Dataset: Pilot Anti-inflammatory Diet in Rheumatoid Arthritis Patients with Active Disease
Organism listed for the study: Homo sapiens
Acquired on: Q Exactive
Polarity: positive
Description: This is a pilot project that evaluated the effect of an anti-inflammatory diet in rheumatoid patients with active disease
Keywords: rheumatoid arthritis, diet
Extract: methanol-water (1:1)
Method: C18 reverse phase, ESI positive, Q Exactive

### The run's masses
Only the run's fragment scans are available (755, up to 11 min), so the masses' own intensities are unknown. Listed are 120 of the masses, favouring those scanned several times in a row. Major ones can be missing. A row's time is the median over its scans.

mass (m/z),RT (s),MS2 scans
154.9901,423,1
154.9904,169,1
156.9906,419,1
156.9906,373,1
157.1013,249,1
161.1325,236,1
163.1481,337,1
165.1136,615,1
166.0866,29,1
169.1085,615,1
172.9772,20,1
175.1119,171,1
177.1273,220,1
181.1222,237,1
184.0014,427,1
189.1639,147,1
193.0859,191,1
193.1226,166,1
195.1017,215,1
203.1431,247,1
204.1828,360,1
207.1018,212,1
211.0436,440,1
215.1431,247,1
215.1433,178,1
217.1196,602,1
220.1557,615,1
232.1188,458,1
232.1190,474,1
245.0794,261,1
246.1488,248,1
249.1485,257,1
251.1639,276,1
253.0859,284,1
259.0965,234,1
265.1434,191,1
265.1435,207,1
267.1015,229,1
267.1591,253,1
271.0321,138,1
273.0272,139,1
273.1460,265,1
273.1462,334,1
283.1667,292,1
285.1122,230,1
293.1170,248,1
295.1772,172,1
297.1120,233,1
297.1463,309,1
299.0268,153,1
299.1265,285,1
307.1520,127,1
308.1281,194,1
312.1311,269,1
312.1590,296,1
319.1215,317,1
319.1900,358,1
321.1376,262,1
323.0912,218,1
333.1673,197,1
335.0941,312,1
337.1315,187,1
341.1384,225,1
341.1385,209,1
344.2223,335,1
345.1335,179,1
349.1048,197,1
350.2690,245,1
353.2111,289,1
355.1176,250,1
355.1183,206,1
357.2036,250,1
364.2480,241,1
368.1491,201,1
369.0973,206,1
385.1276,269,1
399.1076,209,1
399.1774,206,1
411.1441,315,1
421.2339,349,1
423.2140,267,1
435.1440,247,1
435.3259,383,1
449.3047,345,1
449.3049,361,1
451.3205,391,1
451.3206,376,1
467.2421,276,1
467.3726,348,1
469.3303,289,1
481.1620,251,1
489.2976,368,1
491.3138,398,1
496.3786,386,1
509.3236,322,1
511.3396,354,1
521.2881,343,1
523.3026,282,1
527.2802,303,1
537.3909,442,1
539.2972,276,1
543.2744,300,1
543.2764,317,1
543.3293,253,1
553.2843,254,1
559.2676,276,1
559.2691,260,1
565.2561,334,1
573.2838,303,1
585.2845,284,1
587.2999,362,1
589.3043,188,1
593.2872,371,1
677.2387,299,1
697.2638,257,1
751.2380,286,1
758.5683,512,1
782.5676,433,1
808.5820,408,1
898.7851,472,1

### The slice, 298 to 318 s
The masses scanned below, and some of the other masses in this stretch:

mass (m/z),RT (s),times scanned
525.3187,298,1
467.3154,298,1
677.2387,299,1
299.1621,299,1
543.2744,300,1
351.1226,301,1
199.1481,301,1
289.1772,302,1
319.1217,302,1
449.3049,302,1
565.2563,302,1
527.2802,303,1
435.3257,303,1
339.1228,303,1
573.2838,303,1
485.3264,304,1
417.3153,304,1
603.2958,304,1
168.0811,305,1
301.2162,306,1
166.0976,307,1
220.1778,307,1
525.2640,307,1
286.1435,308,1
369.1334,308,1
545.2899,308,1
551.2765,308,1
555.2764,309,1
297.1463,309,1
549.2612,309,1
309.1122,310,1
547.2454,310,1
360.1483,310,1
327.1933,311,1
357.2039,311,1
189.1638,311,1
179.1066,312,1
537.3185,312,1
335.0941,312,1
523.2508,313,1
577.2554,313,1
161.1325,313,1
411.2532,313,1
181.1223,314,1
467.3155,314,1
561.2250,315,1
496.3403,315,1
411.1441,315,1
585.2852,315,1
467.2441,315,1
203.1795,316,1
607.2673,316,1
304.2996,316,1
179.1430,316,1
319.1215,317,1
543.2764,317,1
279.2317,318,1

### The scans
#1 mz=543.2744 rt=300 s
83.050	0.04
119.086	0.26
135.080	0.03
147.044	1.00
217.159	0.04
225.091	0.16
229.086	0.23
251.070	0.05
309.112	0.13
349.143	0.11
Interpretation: Likely Didemethoxybisabolocurcumin Ether, CC(C)=CC(=O)CC(C)C1CC(O)C(C)=CC1Oc1ccc(C=CC(O)=CC(=O)C=Cc2ccc(O)cc2)cc1 (C34H38O6, [M+H]+). Class: Diarylheptanoids.
Chance of each structure for C34H38O6 [M+H]+:
- Didemethoxybisabolocurcumin Ether, CC(C)=CC(=O)CC(C)C1CC(O)C(C)=CC1Oc1ccc(C=CC(O)=CC(=O)C=Cc2ccc(O)cc2)cc1 0.76
- none of these 0.24
Peaks:
- 349.143 C22H21O4+
- 309.112 C19H17O4+ (*Oc1ccc(C=CC(O)=CC(=O)C=Cc2ccc(O)cc2)cc1)
- 251.070 C16H11O3+
- 229.086 C14H13O3+
- 225.091 C15H13O2+
- 217.159 C15H21O+
- 147.044 C9H7O2+ coumaroyl acylium
- 119.086 C9H11+

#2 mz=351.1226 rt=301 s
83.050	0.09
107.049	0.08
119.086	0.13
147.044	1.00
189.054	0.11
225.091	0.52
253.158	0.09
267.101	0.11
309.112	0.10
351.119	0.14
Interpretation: Ion formula C21H19O5+; adduct and structure open.
Peaks:
- 309.112 C19H17O4+ loss of C2H2O
- 267.101 C17H15O3+ loss of C4H4O2
- 225.091 C15H13O2+
- 189.054 C11H9O3+
- 147.044 C9H7O2+
- 119.086 C9H11+
- 107.049 C7H7O+
- 83.050 C5H7O+

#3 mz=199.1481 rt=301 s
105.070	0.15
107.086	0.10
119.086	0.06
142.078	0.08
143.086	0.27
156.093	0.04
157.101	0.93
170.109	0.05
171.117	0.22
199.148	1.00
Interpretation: Ion formula C15H19+; adduct and structure open.
Peaks:
- 199.148 C15H19+ precursor
- 171.117 C13H15+ loss of C2H4
- 157.101 C12H13+ loss of C3H6
- 143.086 C11H11+ loss of C4H8
- 119.086 C9H11+ loss of C6H8
- 107.086 C8H11+ loss of C7H8
- 105.070 C8H9+ loss of C7H10

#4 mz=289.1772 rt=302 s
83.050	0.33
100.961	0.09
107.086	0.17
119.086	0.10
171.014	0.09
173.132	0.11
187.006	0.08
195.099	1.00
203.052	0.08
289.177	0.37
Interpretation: Low-mass fragments fit 119.086 C9H11+, 107.086 C8H11+, 83.050 C5H7O+.

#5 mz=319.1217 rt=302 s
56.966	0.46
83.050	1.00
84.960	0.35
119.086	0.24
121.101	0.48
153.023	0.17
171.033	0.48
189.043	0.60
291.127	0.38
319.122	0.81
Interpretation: Ion formula probably C18H17FN2NaO+.
Chance of each structure for C18H17FN2O [M+Na]+:
- Fluproquazone, Cc1ccc2c(-c3ccc(F)cc3)nc(=O)n(C(C)C)c2c1 0.32
- none of these 0.68
Peaks:
- 319.122 C18H17FN2NaO+ precursor
- 291.127 C17H17FN2Na+ loss of CO
- 171.033 C8H5FN2Na+
- 121.101 C9H13+
- 119.086 C9H11+
- 83.050 C5H7O+

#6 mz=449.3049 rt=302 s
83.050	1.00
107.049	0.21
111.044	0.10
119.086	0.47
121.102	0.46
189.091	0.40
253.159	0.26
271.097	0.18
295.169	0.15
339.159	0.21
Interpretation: Ion formula probably C30H41O3+.
Peaks:
- 295.169 C20H23O2+
- 253.159 C18H21O+
- 189.091 C12H13O2+
- 121.102 C9H13+
- 119.086 C9H11+
- 111.044 C6H7O2+
- 107.049 C7H7O+
- 83.050 C5H7O+

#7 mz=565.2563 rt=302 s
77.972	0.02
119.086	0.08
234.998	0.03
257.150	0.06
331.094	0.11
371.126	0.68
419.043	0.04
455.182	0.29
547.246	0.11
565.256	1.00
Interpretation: Appears at about the same time as scan 1, and the two masses fit one molecule, C34H38O6, as [M+H]+ there and [M+Na]+ here. Likely Didemethoxybisabolocurcumin Ether, CC(C)=CC(=O)CC(C)C1CC(O)C(C)=CC1Oc1ccc(C=CC(O)=CC(=O)C=Cc2ccc(O)cc2)cc1 (C34H38O6, [M+Na]+). Class: Diarylheptanoids. This ion alone may not settle the call.
Peaks:
- 565.256 C34H38NaO6+ precursor
- 547.246 C34H36NaO5+ loss of H2O
- 455.182 C27H28NaO5+
- 371.126 C22H20NaO4+
- 331.094 C19H16NaO4+
- 119.086 C9H11+

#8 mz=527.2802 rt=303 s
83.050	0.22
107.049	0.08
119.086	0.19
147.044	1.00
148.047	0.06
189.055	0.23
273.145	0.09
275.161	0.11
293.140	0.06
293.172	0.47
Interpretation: Low-mass fragments fit 119.086 C9H11+, 107.049 C7H7O+, 83.050 C5H7O+.

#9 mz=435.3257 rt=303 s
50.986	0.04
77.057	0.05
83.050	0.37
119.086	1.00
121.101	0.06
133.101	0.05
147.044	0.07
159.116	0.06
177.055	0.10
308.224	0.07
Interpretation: Ion formula probably C30H43O2+.
Chance of each structure:
- Cc1cccc(C)c1CCC(=O)C1CCC2C3CC=C4CC(O)CCC4(C)C3CCC12C as [M+H]+ 0.17
- Balsaminol c, CC(C)=CC(=O)CC(C)C1CCC2(C)C3C(=O)C=C4C(CCC(O)C4(C)CO)C3(C)CCC12C as [M+H-2H2O]+ 0.06
- CC12CCC3c4cc5c(cc4CCC3C1CCC2O)C1CCC2(C)C(O)CCC2C1CC5 as [M+H]+ 0.03
- none of these 0.74
Peaks:
- 159.116 C12H15+
- 147.044 C9H7O2+
- 133.101 C10H13+
- 121.101 C9H13+
- 119.086 C9H11+
- 83.050 C5H7O+

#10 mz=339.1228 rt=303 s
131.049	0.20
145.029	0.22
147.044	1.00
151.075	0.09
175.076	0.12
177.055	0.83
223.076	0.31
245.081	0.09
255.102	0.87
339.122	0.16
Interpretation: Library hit: Demethoxycurcumin; C20H18O5; [M+H]+; c1cc(C=CC(=O)CC(=O)C=Cc2ccc(O)c(OC)c2)ccc1O. Compound class: Phenylpropanoids and polyketides > Diarylheptanoids.
Peaks:
- 339.122 C20H19O5+ precursor
- 255.102 C16H15O3+ loss of C4H4O2
- 223.076 C15H11O2+
- 177.055 C10H9O3+ feruloyl acylium
- 175.076 C11H11O2+
- 151.075 C9H11O2+
- 147.044 C9H7O2+ coumaroyl acylium
- 145.029 C9H5O2+
- 131.049 C9H7O+

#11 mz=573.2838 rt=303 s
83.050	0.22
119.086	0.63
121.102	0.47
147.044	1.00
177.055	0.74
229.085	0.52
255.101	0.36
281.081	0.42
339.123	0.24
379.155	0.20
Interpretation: Low-mass fragments fit 121.102 C9H13+, 119.086 C9H11+. Tentative formulas, best first: C30H46NaO7S+ 0.09.

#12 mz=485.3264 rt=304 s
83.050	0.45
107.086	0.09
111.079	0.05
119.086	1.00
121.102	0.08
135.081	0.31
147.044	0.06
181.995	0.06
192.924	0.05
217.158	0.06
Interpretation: Ion formula C30H45O5+; adduct and structure open.
Peaks:
- 217.158 C15H21O+
- 147.044 C9H7O2+
- 135.081 C9H11O+
- 121.102 C9H13+
- 119.086 C9H11+
- 107.086 C8H11+
- 83.050 C5H7O+

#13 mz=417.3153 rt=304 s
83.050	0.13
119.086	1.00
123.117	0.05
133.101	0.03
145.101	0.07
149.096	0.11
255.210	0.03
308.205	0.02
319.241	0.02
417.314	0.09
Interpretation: Ion formula probably C30H41O+.
Peaks:
- 417.314 C30H41O+ precursor
- 149.096 C10H13O+
- 145.101 C11H13+
- 123.117 C9H15+
- 119.086 C9H11+
- 83.050 C5H7O+

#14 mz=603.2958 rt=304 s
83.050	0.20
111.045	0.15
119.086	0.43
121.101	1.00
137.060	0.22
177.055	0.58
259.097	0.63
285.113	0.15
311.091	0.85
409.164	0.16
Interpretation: C36H43O8+; most likely C36H42O8 as [M+H]+. No structure assigned. Class: Diarylheptanoids.
Chance of each structure for C36H42O8 [M+H]+:
- Bisabolocurcumin Ether, COc1cc(C=CC(=O)C=C(O)C=Cc2ccc(OC3C=C(C)C(O)CC3C(C)CC(=O)C=C(C)C)c(OC)c2)ccc1O 0.15
- Terpecurcumin d, COc1cc(C=CC(=O)C=C(O)C=Cc2ccc(OC3CC(C(C)CC(=O)C=C(C)C)C=CC3(C)O)c(OC)c2)ccc1O 0.12
- Terpecurcumin f, COc1cc(C=CC(=O)C=C(O)C=Cc2ccc(OC3(C)C=CC(C(C)CC(=O)C=C(C)C)CC3O)c(OC)c2)ccc1O 0.09
- none of these 0.64
Peaks:
- 409.164 C24H25O6+
- 311.091 C18H15O5+
- 285.113 C17H17O4+
- 259.097 C15H15O4+
- 177.055 C10H9O3+
- 137.060 C8H9O2+
- 121.101 C9H13+
- 119.086 C9H11+
- 111.045 C6H7O2+
- 83.050 C5H7O+

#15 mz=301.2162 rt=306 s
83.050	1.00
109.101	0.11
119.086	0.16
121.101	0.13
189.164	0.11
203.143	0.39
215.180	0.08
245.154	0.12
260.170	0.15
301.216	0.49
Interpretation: Ion formula C20H29O2+; adduct and structure open. Class: Prenol lipids.
Chance of each structure for C20H28O2 [M+H]+:
- CC(C)=CC(=O)C=C(C)C1CCC=C(C)C1C(=O)C=C(C)C 0.18
- CC(C)=CC(=O)C=C(C)C1CC=C(C)C(C(=O)C=C(C)C)C1 0.05
- 13-(furan-3-yl)-2,6,10-trimethyltrideca-2,6,10-trien-4-one, CC(C)=CC(=O)CC(C)=CCCC(C)=CCCc1ccoc1 0.05
- CC(C)=CC(=O)C=C(C)C1CCC2(C)CC(=O)C=C(C)C2C1 0.04
- none of these 0.68
Peaks:
- 301.216 C20H29O2+ precursor
- 245.154 C16H21O2+ loss of C4H8
- 215.180 C16H23+ loss of C4H6O2
- 203.143 C14H19O+ loss of C6H10O
- 189.164 C14H21+
- 121.101 C9H13+
- 119.086 C9H11+
- 109.101 C8H13+
- 83.050 C5H7O+

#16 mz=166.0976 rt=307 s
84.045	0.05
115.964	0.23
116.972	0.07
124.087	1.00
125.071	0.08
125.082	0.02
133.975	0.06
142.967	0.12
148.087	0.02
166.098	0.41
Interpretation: C8H12N3O+; most likely C8H11N3O as [M+H]+. No structure assigned. Class: Organonitrogen compounds.
Chance of each structure for C8H11N3O [M+H]+:
- N-(4,6-dimethylpyrimidin-2-yl)acetamide, CC(=O)Nc1nc(C)cc(C)n1 0.05
- N-(2,5-dimethylpyrimidin-4-yl)acetamide, CC(=O)Nc1nc(C)ncc1C (in silico) 0.05
- none of these 0.90
Peaks:
- 166.098 C8H12N3O+ precursor
- 125.071 C6H9N2O+ loss of C2H3N
- 124.087 C6H10N3+ loss of C2H2O
- 84.045 C4H6NO+ loss of C4H6N2

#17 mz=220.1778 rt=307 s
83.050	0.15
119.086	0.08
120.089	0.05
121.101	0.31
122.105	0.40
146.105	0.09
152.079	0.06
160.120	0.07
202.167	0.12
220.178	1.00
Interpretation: Ion formula C15H23O+; adduct and structure open. The selected precursor is its M+1 isotope peak.

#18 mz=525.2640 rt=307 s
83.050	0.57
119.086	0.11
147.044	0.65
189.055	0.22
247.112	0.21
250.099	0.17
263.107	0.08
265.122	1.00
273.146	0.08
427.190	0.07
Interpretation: Low-mass fragments fit 119.086 C9H11+, 83.050 C5H7O+. Tentative formulas, best first: C26H41N2O7S+ 0.09.

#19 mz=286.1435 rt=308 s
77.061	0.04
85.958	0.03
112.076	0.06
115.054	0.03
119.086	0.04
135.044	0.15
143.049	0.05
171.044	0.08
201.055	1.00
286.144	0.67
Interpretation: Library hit: Piperine; C17H19NO3; [M+H]+; C(=CC=CC(=O)N1CCCCC1)c1ccc2c(c1)OCO2. Compound class: Alkaloids and derivatives.
Peaks:
- 286.144 C17H20NO3+ precursor
- 201.055 C12H9O3+ (*C(=O)C=CC=Cc1ccc2c(c1)OCO2)
- 171.044 C11H7O2+
- 143.049 C10H7O+
- 135.044 C8H7O2+
- 115.054 C9H7+
- 112.076 C6H10NO+ (*C(=O)N1CCCCC1)

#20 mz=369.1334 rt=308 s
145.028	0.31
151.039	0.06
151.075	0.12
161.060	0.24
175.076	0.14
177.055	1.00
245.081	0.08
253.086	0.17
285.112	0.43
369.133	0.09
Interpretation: Putatively curcumin (C21H20O6, [M+H]+): COc1cc(C=CC(=O)CC(=O)C=Cc2ccc(O)c(OC)c2)ccc1O The isomer COc1cc(C=CC(=O)C=C(O)C=Cc2ccc(O)c(OC)c2)ccc1O fits about as well. Class: Diarylheptanoids.
Peaks:
- 369.133 C21H21O6+ precursor
- 285.112 C17H17O4+ loss of C4H4O2
- 253.086 C16H13O3+
- 245.081 C14H13O4+
- 177.055 C10H9O3+
- 175.076 C11H11O2+
- 161.060 C10H9O2+
- 151.075 C9H11O2+
- 151.039 C8H7O3+
- 145.028 C9H5O2+

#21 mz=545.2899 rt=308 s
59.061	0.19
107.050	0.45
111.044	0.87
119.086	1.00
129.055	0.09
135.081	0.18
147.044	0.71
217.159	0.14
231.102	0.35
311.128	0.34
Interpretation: Ion formula probably C34H41O6+. This ion alone may not settle the call.
Peaks:
- 311.128 C19H19O4+
- 231.102 C14H15O3+
- 217.159 C15H21O+
- 147.044 C9H7O2+
- 135.081 C9H11O+
- 129.055 C6H9O3+
- 119.086 C9H11+
- 111.044 C6H7O2+
- 107.050 C7H7O+

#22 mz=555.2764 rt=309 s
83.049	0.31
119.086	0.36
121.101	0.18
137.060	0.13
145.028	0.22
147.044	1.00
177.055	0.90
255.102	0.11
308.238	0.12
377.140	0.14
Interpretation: Low-mass fragments fit 121.101 C9H13+, 119.086 C9H11+, 83.049 C5H7O+.

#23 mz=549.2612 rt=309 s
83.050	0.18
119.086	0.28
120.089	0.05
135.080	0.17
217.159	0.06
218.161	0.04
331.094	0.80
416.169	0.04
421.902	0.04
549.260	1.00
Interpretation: C34H38NaO5+; most likely C34H38O5 as [M+Na]+. No structure assigned. This ion alone may not settle the call.
Peaks:
- 549.260 C34H38NaO5+ precursor
- 331.094 C19H16NaO4+
- 217.159 C15H21O+
- 135.080 C9H11O+
- 119.086 C9H11+
- 83.050 C5H7O+

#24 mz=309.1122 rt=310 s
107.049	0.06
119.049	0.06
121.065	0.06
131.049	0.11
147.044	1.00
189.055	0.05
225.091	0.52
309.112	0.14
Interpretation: Neutral formula C19H16O4 ([M+H]+); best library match Bisdemethoxycurcumin, SMILES O=C(C=Cc1ccc(O)cc1)CC(=O)C=Cc1ccc(O)cc1. The spectrum does not separate it from 5-hydroxy-1,7-bis(4-hydroxyphenyl)hepta-1,4,6-trien-3-one (O=C(C=Cc1ccc(O)cc1)C=C(O)C=Cc1ccc(O)cc1). (Diarylheptanoids).
Peaks:
- 309.112 C19H17O4+ precursor
- 225.091 C15H13O2+ loss of C4H4O2
- 189.055 C11H9O3+
- 147.044 C9H7O2+
- 131.049 C9H7O+
- 121.065 C8H9O+
- 119.049 C8H7O+
- 107.049 C7H7O+

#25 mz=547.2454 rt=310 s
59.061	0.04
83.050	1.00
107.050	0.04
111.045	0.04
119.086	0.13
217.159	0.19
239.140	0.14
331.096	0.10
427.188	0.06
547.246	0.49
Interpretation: Low-mass fragments fit 119.086 C9H11+, 83.050 C5H7O+.

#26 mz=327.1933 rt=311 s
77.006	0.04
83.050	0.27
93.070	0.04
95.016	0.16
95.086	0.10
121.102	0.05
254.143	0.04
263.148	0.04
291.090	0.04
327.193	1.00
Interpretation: Ion formula probably C19H28NaO3+.
Chance of each structure for C19H28O3 [M+Na]+:
- 6beta-hydroxytestosterone, CC12CCC(=O)C=C1C(O)CC1C2CCC2(C)C(O)CCC12 0.25
- 11beta,17beta-dihydroxyandrost-4-ene-3-one, CC12CCC(=O)C=C1CCC1C2C(O)CC2(C)C(O)CCC12 0.07
- 19-Hydroxytestosterone, CC12CCC3C(CCC4=CC(=O)CCC43CO)C1CCC2O 0.05
- none of these 0.63
Peaks:
- 327.193 C19H28NaO3+ precursor
- 121.102 C9H13+
- 95.086 C7H11+
- 93.070 C7H9+
- 83.050 C5H7O+

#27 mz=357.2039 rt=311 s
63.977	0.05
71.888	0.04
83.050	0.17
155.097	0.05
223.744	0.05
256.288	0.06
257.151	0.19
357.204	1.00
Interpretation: Ion formula probably C20H30NaO4+. Class: Prenol lipids.
Chance of each structure for C20H30O4 [M+Na]+:
- Lapidine, CC=C(C)C(=O)OC1CC(C)=CC(=O)C2(C)CCC(O)(C(C)C)C12 0.39
- C=C(C)C1CC2(C)C(C)C(OC(=O)C(C)=CC)CCC2C(O)C1=O 0.05
- none of these 0.56
Peaks:
- 357.204 C20H30NaO4+ precursor
- 257.151 C15H22NaO2+
- 83.050 C5H7O+

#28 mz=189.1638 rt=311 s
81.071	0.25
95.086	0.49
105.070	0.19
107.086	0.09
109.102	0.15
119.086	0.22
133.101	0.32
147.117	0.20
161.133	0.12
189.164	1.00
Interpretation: Ion formula C14H21+; adduct and structure open.
Peaks:
- 189.164 C14H21+ precursor
- 161.133 C12H17+ loss of C2H4
- 147.117 C11H15+ loss of C3H6
- 133.101 C10H13+ loss of C4H8
- 119.086 C9H11+ loss of C5H10
- 109.102 C8H13+ loss of C6H8
- 107.086 C8H11+ loss of C6H10
- 105.070 C8H9+ loss of C6H12
- 95.086 C7H11+ loss of C7H10
- 81.071 C6H9+

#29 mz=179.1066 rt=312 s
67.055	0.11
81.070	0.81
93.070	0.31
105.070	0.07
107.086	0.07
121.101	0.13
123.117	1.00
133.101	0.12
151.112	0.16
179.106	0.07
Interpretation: Ion formula C11H15O2+; adduct and structure open.
Peaks:
- 179.106 C11H15O2+ precursor
- 151.112 C10H15O+ loss of CO
- 133.101 C10H13+ loss of CH2O2
- 123.117 C9H15+ loss of C2O2
- 121.101 C9H13+ loss of C2H2O2
- 107.086 C8H11+ loss of C3H4O2
- 105.070 C8H9+ loss of C3H6O2
- 93.070 C7H9+ loss of C4H6O2
- 81.070 C6H9+ loss of C5H6O2
- 67.055 C5H7+

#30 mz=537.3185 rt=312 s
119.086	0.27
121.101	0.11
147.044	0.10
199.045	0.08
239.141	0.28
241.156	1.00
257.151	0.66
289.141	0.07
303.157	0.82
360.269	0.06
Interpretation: Ion formula probably C31H46NaO6+. This ion alone may not settle the call.
Peaks:
- 303.157 C16H24NaO4+
- 289.141 C15H22NaO4+
- 257.151 C15H22NaO2+
- 241.156 C15H22NaO+
- 239.141 C15H20NaO+
- 147.044 C9H7O2+
- 121.101 C9H13+
- 119.086 C9H11+

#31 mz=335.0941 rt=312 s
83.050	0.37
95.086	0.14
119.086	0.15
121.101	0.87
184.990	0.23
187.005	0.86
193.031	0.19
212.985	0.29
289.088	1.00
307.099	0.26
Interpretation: Mass differences fit CO to 307.099, CH2O2 to 289.088. Low-mass fragments fit 121.101 C9H13+, 119.086 C9H11+, 95.086 C7H11+, 83.050 C5H7O+.

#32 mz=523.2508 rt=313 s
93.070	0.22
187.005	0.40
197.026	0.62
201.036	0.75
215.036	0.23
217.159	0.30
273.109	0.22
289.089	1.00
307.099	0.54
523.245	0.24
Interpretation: Low-mass fragments fit 93.070 C7H9+.

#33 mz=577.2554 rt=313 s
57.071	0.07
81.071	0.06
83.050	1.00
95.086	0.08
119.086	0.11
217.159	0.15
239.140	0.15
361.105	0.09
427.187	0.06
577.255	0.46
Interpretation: Low-mass fragments fit 119.086 C9H11+, 95.086 C7H11+, 83.050 C5H7O+, 81.071 C6H9+.

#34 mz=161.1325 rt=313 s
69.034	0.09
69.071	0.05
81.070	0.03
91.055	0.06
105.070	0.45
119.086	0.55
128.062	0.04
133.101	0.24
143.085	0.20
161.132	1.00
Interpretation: Ion formula C12H17+; adduct and structure open.
Peaks:
- 161.132 C12H17+ precursor
- 133.101 C10H13+ loss of C2H4
- 119.086 C9H11+ loss of C3H6
- 105.070 C8H9+ loss of C4H8
- 91.055 C7H7+ loss of C5H10
- 81.070 C6H9+ loss of C6H8
- 69.071 C5H9+ loss of C7H8

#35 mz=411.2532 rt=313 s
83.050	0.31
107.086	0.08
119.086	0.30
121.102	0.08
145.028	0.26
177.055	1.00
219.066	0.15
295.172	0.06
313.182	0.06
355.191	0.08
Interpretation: Ion formula probably C26H35O4+.
Peaks:
- 355.191 C22H27O4+ loss of C4H8
- 313.182 C20H25O3+ loss of C6H10O
- 219.066 C12H11O4+
- 177.055 C10H9O3+
- 145.028 C9H5O2+
- 121.102 C9H13+
- 119.086 C9H11+
- 107.086 C8H11+
- 83.050 C5H7O+

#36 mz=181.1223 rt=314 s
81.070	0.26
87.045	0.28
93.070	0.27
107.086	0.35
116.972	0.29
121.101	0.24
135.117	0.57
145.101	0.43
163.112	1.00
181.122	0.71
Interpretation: Dihydroactinidiolide, C11H16O2, [M+H]+, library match (level 2). SMILES C1CC(C)(C)C2=CC(=O)OC2(C)C1. Belongs to Organoheterocyclic compounds > Benzofurans.
Peaks:
- 181.122 C11H17O2+ precursor
- 163.112 C11H15O+ loss of H2O
- 145.101 C11H13+ loss of 2 H2O
- 135.117 C10H15+ loss of CH2O2
- 121.101 C9H13+ loss of C2H4O2
- 107.086 C8H11+ loss of C3H6O2
- 93.070 C7H9+ loss of C4H8O2
- 81.070 C6H9+

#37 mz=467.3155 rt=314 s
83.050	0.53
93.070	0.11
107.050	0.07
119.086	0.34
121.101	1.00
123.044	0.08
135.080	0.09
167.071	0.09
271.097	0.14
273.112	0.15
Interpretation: Ion formula probably C30H43O4+.
Peaks:
- 273.112 C16H17O4+
- 271.097 C16H15O4+
- 167.071 C9H11O3+
- 135.080 C9H11O+
- 123.044 C7H7O2+
- 121.101 C9H13+
- 119.086 C9H11+
- 107.050 C7H7O+
- 93.070 C7H9+
- 83.050 C5H7O+

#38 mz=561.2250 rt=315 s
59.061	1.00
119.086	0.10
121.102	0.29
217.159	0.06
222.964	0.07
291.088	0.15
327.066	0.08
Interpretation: Low-mass fragments fit 121.102 C9H13+, 119.086 C9H11+.

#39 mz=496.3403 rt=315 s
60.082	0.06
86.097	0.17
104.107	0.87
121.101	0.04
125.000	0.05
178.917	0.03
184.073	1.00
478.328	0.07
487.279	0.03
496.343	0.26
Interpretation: Level 3: LPC 16:0 | C24H50NO7P | [M+H]+.
Peaks:
- 496.343 C24H51NO7P+ precursor
- 478.328 C24H49NO6P+ loss of H2O
- 184.073 C5H15NO4P+
- 125.000 C2H6O4P+
- 121.101 C9H13+
- 104.107 C5H14NO+
- 86.097 C5H12N+
- 60.082 C3H10N+

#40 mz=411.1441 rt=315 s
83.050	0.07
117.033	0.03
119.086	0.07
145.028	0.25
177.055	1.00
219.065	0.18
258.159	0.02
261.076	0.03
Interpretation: Ion formula probably C23H23O7+.
Chance of each structure for C23H22O7 [M+H]+:
- COc1cc(C=CC(=O)CC(=O)C=Cc2ccc(OC(C)=O)c(OC)c2)ccc1O 0.28
- COc1cc(C=CC(=O)CC(=O)C=Cc2ccc(O)c(OCC(C)=O)c2)ccc1O 0.05
- COc1cc(C=CC(=O)C(C(C)=O)C(=O)C=Cc2ccc(O)c(OC)c2)ccc1O 0.04
- none of these 0.63
Peaks:
- 219.065 C12H11O4+
- 177.055 C10H9O3+
- 145.028 C9H5O2+
- 119.086 C9H11+
- 83.050 C5H7O+

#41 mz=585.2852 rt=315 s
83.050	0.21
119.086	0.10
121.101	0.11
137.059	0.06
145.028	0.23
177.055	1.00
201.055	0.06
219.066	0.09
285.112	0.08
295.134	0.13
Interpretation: C36H41O7+; most likely C36H40O7 as [M+H]+. No structure assigned. Class: Diarylheptanoids.
Peaks:
- 295.134 C19H19O3+
- 285.112 C17H17O4+
- 219.066 C12H11O4+
- 201.055 C12H9O3+
- 177.055 C10H9O3+
- 145.028 C9H5O2+
- 137.059 C8H9O2+
- 121.101 C9H13+
- 119.086 C9H11+
- 83.050 C5H7O+

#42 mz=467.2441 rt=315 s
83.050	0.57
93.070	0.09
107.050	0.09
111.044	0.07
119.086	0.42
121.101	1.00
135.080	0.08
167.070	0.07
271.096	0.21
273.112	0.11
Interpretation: Tentative formulas, best first: C28H35O6+ 0.77. If C28H35O6+: fragment formulas: 273.112 C16H17O4+, 271.096 C16H15O4+, 167.070 C9H11O3+, 135.080 C9H11O+, 121.101 C9H13+, 119.086 C9H11+, 111.044 C6H7O2+, 107.050 C7H7O+, 93.070 C7H9+, 83.050 C5H7O+.

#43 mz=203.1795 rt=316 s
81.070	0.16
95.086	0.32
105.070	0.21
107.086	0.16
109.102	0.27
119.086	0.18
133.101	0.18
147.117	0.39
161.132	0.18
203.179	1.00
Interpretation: Ion formula C15H23+; adduct and structure open.
Peaks:
- 203.179 C15H23+ precursor
- 161.132 C12H17+ loss of C3H6
- 147.117 C11H15+ loss of C4H8
- 133.101 C10H13+ loss of C5H10
- 119.086 C9H11+ loss of C6H12
- 109.102 C8H13+ loss of C7H10
- 107.086 C8H11+ loss of C7H12
- 105.070 C8H9+ loss of C7H14
- 95.086 C7H11+
- 81.070 C6H9+

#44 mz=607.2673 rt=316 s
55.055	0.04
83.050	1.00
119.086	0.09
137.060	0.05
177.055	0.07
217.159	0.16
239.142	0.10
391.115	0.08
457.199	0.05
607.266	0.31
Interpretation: Elutes with scan 41, and the two masses fit one molecule, C36H40O7, as [M+H]+ there and [M+Na]+ here. The ion is then C36H40NaO7+.
Peaks:
- 607.266 C36H40NaO7+ precursor
- 457.199 C27H30NaO5+
- 391.115 C21H20NaO6+
- 217.159 C15H21O+
- 177.055 C10H9O3+
- 137.060 C8H9O2+
- 119.086 C9H11+
- 83.050 C5H7O+

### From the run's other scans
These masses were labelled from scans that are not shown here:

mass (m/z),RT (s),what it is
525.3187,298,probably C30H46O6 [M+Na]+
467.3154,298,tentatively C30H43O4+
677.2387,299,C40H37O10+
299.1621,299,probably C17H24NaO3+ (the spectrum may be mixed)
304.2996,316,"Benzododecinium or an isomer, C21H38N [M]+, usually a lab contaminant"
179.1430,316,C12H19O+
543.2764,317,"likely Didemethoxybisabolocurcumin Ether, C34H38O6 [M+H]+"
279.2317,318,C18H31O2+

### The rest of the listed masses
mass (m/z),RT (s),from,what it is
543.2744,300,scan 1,"likely Didemethoxybisabolocurcumin Ether, C34H38O6 [M+H]+"
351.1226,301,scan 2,C21H19O5+
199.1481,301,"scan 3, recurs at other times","C15H19+ (perhaps background, or a peak's tail)"
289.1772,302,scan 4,unknown
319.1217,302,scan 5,tentatively C18H17FN2NaO+
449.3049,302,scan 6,tentatively C30H41O3+
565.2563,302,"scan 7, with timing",probably [M+Na]+ of the molecule that gives 543.2744 (likely Didemethoxybisabolocurcumin Ether)
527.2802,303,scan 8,unknown
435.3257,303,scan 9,tentatively C30H43O2+
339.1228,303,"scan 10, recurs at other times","putatively Demethoxycurcumin, C20H18O5 [M+H]+ (perhaps background, or a peak's tail)"
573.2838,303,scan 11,unknown
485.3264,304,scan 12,C30H45O5+
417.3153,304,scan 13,tentatively C30H41O+
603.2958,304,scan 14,probably C36H42O8 [M+H]+
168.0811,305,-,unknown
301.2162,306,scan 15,C20H29O2+
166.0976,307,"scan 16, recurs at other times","probably C8H11N3O [M+H]+ (perhaps background, or a peak's tail)"
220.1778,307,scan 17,perhaps an isotope peak of C15H23O+
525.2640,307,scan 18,unknown
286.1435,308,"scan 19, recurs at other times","putatively Piperine, C17H19NO3 [M+H]+ (perhaps background, or a peak's tail)"
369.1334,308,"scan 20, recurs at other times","putatively curcumin or an isomer, C21H20O6 [M+H]+ (perhaps background, or a peak's tail)"
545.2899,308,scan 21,tentatively C34H41O6+
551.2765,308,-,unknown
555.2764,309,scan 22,unknown
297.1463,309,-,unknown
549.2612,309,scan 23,probably C34H38O5 [M+Na]+
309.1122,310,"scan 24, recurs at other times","putatively Bisdemethoxycurcumin or an isomer, C19H16O4 [M+H]+ (perhaps background, or a peak's tail)"
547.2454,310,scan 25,unknown
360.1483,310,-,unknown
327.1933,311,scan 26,tentatively C19H28NaO3+
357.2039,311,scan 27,tentatively C20H30NaO4+
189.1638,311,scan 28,C14H21+
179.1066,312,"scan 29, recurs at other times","C11H15O2+ (perhaps background, or a peak's tail)"
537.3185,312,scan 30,tentatively C31H46NaO6+
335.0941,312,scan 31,unknown
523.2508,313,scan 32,unknown
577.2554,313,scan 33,unknown
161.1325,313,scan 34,C12H17+
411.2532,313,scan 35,tentatively C26H35O4+
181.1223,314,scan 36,"putatively Dihydroactinidiolide, C11H16O2 [M+H]+"
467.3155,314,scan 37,tentatively C30H43O4+
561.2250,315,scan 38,unknown
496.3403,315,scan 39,"LPC 16:0, C24H50NO7P [M+H]+"
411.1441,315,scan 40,tentatively C23H23O7+
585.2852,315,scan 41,probably C36H40O7 [M+H]+
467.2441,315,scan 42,unknown
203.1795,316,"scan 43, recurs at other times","C15H23+ (perhaps background, or a peak's tail)"
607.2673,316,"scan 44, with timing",probably [M+Na]+ of the molecule that gives 585.2852 (C36H40O7)
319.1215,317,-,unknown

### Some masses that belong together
- At 300 s, 2 masses probably come from one molecule, likely Didemethoxybisabolocurcumin Ether (C34H38O6): 543.2744 [M+H]+ and 565.2563 [M+Na]+.
- At 315 s, 2 masses probably come from one molecule, C36H40O7: 585.2852 [M+H]+ and 607.2673 [M+Na]+.